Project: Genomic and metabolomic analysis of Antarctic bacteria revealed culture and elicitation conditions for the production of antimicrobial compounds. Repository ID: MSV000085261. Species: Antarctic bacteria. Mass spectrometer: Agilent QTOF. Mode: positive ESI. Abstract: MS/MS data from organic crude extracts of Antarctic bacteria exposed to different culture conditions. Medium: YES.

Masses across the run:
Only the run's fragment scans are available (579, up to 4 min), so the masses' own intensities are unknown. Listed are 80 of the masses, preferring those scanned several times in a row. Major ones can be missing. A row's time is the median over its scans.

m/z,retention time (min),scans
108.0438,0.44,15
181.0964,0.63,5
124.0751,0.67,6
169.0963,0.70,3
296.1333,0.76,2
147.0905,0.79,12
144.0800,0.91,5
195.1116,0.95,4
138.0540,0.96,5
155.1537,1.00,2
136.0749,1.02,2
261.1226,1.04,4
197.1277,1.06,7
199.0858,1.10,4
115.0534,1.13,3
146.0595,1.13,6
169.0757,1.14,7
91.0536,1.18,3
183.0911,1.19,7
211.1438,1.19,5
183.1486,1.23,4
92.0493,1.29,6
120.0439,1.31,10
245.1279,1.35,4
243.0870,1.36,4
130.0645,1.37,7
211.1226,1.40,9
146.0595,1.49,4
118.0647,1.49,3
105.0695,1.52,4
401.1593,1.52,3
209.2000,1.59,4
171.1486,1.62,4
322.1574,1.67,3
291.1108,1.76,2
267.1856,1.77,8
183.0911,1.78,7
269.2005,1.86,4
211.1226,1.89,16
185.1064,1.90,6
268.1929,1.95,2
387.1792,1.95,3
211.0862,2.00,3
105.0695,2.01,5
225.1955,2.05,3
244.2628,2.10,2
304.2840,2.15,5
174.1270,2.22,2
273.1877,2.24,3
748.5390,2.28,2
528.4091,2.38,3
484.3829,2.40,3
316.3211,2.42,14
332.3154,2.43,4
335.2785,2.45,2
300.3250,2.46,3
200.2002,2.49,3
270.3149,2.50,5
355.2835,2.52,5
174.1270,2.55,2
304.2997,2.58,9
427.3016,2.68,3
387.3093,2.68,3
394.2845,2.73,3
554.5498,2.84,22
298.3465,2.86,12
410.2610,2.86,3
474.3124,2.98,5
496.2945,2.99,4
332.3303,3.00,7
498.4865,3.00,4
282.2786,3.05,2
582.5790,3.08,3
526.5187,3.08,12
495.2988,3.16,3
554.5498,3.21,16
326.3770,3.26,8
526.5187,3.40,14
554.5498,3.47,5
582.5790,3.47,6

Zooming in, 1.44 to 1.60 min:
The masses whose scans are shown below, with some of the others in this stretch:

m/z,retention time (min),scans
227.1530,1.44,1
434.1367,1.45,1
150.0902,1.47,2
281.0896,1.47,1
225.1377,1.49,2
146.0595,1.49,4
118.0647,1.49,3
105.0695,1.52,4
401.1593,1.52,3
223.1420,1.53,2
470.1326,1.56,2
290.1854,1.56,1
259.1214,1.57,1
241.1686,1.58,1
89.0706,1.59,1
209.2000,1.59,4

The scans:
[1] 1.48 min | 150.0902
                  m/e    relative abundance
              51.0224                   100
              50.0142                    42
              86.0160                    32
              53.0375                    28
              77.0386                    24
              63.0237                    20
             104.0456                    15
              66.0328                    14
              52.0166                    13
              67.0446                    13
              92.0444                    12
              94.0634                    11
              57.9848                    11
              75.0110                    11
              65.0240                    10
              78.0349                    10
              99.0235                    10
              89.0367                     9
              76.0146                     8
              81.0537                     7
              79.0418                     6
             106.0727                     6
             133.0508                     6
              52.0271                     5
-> C9H12NO+; most likely C9H11NO as [M+H]+. No structure assigned.
Candidates for C9H11NO [M+H]+, with the chance of each: 4-(Dimethylamino)benzaldehyde, CN(C)c1ccc(C=O)cc1 15%; 2-ethyl-3H-1,2-benzoxazole, CCN1Cc2ccccc2O1 4%; N-[(E)-2-[(Z)-prop-1-enyl]pent-2-en-4-ynyl]formamide, C#CC=C(C=CC)CNC=O 4%; not listed 77%
Assigned peaks: 51.0224 C4H3+ (loss of C5H9NO); 53.0375 C4H5+ (loss of C5H7NO); 63.0237 C5H3+ (loss of C4H9NO); 66.0328 C4H4N+ (loss of C5H8O); 77.0386 C6H5+ (loss of C3H7NO); 78.0349 C5H4N+ (loss of C4H8O); 89.0367 C7H5+ (loss of C2H7NO); 94.0634 C6H8N+ (loss of C3H4O)

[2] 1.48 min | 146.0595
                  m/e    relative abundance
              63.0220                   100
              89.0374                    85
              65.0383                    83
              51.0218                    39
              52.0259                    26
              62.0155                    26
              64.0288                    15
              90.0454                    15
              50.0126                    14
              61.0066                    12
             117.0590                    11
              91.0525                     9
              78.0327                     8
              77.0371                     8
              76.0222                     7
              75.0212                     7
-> Composition C9H8NO+; not identified further.
Assigned peaks: 51.0218 C4H3+ (loss of C5H5NO); 63.0220 C5H3+ (loss of C4H5NO); 65.0383 C5H5+ (loss of C4H3NO); 77.0371 C6H5+ (loss of C3H3NO); 78.0327 C5H4N+ (loss of C4H4O); 89.0374 C7H5+ (loss of C2H3NO); 91.0525 C7H7+ (loss of C2HNO)

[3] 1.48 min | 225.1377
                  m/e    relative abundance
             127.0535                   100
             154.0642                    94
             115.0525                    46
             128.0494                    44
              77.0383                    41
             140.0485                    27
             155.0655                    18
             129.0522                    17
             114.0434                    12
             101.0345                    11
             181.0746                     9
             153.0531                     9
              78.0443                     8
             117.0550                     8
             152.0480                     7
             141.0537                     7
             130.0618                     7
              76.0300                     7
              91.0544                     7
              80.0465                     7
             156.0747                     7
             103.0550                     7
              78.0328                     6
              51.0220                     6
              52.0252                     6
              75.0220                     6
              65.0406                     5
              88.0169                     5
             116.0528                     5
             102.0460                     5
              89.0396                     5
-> C15H17N2+; most likely C15H16N2 as [M+H]+. No structure assigned.
Candidates for C15H16N2 [M+H]+, with the chance of each: 1-butyl-9H-pyrido[3,4-b]indole, CCCCc1nccc2c1[nH]c1ccccc12 23%; 1-(2-methylpropyl)-9H-pyrido[3,4-b]indole, CC(C)Cc1nccc2c1[nH]c1ccccc12 17%; not listed 60%
Assigned peaks: 51.0220 C4H3+; 77.0383 C6H5+; 78.0328 C5H4N+; 89.0396 C7H5+; 91.0544 C7H7+; 103.0550 C8H7+; 115.0525 C9H7+; 127.0535 C10H7+ (loss of C5H10N2); 128.0494 C9H6N+ (loss of C6H11N); 140.0485 C10H6N+ (loss of C5H11N); 152.0480 C11H6N+ (loss of C4H11N); 154.0642 C11H8N+ (loss of C4H9N); 181.0746 C12H9N2+ (loss of C3H8)

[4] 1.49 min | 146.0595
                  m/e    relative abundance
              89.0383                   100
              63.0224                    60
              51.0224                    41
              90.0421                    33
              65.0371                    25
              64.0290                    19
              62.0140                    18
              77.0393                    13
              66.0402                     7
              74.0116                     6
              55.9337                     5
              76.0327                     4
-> Composition C9H8NO+; not identified further.
Assigned peaks: 51.0224 C4H3+ (loss of C5H5NO); 63.0224 C5H3+ (loss of C4H5NO); 65.0371 C5H5+ (loss of C4H3NO); 77.0393 C6H5+ (loss of C3H3NO); 89.0383 C7H5+ (loss of C2H3NO)

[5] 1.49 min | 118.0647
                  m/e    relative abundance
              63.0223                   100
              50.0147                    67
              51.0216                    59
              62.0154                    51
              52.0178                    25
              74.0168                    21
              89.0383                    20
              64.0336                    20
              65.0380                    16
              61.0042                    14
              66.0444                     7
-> Composition C8H8N+; not identified further. Class: Indoles and derivatives.
Assigned peaks: 51.0216 C4H3+ (loss of C4H5N); 52.0178 C3H2N+ (loss of C5H6); 63.0223 C5H3+ (loss of C3H5N); 65.0380 C5H5+ (loss of C3H3N); 89.0383 C7H5+ (loss of CH3N)

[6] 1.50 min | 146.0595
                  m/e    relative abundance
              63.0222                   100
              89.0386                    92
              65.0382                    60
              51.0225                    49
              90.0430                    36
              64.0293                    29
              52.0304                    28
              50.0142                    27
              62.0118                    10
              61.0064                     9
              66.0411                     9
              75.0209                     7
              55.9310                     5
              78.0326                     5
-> Composition C9H8NO+; not identified further. Class: Indoles and derivatives.
Assigned peaks: 51.0225 C4H3+ (loss of C5H5NO); 63.0222 C5H3+ (loss of C4H5NO); 65.0382 C5H5+ (loss of C4H3NO); 78.0326 C5H4N+ (loss of C4H4O); 89.0386 C7H5+ (loss of C2H3NO)

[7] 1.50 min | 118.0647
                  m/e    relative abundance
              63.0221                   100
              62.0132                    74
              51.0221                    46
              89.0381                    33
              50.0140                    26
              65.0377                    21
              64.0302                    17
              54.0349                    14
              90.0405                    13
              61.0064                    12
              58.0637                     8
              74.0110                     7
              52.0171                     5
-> Composition C8H8N+; not identified further. Class: Indoles and derivatives.
Assigned peaks: 51.0221 C4H3+ (loss of C4H5N); 54.0349 C3H4N+ (loss of C5H4); 63.0221 C5H3+ (loss of C3H5N); 65.0377 C5H5+ (loss of C3H3N); 89.0381 C7H5+ (loss of CH3N)

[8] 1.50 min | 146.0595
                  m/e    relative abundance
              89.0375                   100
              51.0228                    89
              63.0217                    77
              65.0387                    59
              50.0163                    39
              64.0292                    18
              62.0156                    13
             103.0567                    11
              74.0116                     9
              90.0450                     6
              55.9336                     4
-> Composition C9H8NO+; not identified further. Class: Indoles and derivatives.
Assigned peaks: 51.0228 C4H3+ (loss of C5H5NO); 63.0217 C5H3+ (loss of C4H5NO); 65.0387 C5H5+ (loss of C4H3NO); 89.0375 C7H5+ (loss of C2H3NO)

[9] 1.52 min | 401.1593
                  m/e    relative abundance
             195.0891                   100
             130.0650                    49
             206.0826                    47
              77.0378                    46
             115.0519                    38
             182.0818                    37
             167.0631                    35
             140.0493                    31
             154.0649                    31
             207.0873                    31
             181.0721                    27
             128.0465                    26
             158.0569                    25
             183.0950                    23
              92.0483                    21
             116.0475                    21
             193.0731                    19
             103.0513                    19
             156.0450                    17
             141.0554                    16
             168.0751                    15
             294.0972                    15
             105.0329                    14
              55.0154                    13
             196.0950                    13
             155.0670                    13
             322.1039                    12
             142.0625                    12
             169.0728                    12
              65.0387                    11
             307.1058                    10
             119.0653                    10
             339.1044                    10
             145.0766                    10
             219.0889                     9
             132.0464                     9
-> Small ions: 130.0650 C9H8N+, 65.0387 C5H5+. Often a marker: 130.0650 (indole methylene); isomers are possible.

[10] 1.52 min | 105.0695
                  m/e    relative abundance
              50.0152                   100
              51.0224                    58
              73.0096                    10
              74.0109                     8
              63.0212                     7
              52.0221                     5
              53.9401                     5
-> Composition C8H9+; not identified further.
Assigned peaks: 51.0224 C4H3+ (loss of C4H6); 63.0212 C5H3+ (loss of C3H6)

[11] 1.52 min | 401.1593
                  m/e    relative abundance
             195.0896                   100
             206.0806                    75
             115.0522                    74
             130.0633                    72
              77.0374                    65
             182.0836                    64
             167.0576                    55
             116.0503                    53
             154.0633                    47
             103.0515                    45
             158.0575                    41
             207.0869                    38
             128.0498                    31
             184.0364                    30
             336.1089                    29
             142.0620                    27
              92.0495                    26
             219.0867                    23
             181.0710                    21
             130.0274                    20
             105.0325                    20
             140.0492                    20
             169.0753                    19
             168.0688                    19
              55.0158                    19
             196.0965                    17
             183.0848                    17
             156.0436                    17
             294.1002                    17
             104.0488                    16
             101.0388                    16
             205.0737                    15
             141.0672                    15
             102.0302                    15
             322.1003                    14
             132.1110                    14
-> Small ions: 128.0498 C9H6N+, 101.0388 C8H5+, 92.0495 C6H6N+.

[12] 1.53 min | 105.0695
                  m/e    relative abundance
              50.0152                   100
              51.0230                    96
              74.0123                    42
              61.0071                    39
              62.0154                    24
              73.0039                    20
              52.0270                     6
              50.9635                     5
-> Composition C8H9+; not identified further.
Assigned peaks: 51.0230 C4H3+ (loss of C4H6)

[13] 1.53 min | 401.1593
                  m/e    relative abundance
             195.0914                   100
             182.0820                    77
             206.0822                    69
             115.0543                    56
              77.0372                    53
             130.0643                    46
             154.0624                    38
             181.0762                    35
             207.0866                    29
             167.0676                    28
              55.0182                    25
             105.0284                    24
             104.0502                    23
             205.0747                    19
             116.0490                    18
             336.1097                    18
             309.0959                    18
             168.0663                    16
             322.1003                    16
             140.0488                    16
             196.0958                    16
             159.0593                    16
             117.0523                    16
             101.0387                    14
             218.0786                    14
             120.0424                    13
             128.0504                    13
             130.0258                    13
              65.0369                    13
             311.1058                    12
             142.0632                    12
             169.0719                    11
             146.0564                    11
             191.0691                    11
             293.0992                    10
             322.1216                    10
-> Small ions: 115.0543 C9H7+, 101.0387 C8H5+, 55.0182 C3H3O+. Ranked ion formulas (unconfirmed): C23H21N4O3+, score 0.14.

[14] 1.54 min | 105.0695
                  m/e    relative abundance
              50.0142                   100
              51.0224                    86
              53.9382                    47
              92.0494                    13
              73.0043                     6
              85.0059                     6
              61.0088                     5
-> Composition C8H9+; not identified further.
Assigned peaks: 51.0224 C4H3+ (loss of C4H6)

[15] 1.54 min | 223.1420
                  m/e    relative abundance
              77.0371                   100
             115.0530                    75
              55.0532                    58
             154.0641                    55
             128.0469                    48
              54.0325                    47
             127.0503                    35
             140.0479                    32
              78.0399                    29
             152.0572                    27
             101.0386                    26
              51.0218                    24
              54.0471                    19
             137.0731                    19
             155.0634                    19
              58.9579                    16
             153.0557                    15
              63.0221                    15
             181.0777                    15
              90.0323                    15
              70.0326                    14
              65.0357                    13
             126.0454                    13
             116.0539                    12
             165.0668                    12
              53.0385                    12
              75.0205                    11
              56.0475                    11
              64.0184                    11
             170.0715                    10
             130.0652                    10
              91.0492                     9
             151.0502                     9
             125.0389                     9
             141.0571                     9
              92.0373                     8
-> Best ion formula, uncertain: C12H19N2O2+. This scan alone may not settle the call.
Assigned peaks: 51.0218 C4H3+; 53.0385 C4H5+; 54.0325 C3H4N+; 55.0532 C4H7+; 63.0221 C5H3+; 64.0184 C4H2N+; 77.0371 C6H5+; 90.0323 C6H4N+; 91.0492 C2H7N2O2+; 101.0386 C8H5+; 115.0530 C9H7+; 127.0503 C5H7N2O2+ (loss of C7H12); 130.0652 C9H8N+; 151.0502 C7H7N2O2+ (loss of C5H12); 165.0668 C8H9N2O2+ (loss of C4H10)

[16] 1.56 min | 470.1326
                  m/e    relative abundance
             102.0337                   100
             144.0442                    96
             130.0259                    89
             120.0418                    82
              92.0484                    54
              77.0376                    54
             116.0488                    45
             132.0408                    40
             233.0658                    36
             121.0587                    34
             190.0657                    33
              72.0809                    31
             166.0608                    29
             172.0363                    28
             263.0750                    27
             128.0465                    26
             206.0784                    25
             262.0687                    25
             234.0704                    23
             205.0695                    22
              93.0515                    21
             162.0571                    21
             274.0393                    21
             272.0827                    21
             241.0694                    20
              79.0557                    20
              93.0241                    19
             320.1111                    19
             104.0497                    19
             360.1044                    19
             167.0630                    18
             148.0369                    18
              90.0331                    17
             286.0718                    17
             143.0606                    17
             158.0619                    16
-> Small ions: 104.0497 C7H6N+, 102.0337 C7H4N+, 72.0809 C4H10N+.

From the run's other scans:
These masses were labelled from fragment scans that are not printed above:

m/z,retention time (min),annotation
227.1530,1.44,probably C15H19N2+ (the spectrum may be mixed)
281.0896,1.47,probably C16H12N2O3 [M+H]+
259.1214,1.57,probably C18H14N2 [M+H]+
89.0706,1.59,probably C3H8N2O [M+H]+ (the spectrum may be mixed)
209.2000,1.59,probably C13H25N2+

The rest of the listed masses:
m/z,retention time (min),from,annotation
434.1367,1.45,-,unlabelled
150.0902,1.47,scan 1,probably C9H11NO [M+H]+
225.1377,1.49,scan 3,probably C15H16N2 [M+H]+
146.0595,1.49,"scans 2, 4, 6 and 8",C9H8NO+
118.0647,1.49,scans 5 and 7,C8H8N+
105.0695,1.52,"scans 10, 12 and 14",C8H9+
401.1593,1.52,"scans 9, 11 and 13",unlabelled
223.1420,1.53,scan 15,tentatively C12H19N2O2+
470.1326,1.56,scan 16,unlabelled
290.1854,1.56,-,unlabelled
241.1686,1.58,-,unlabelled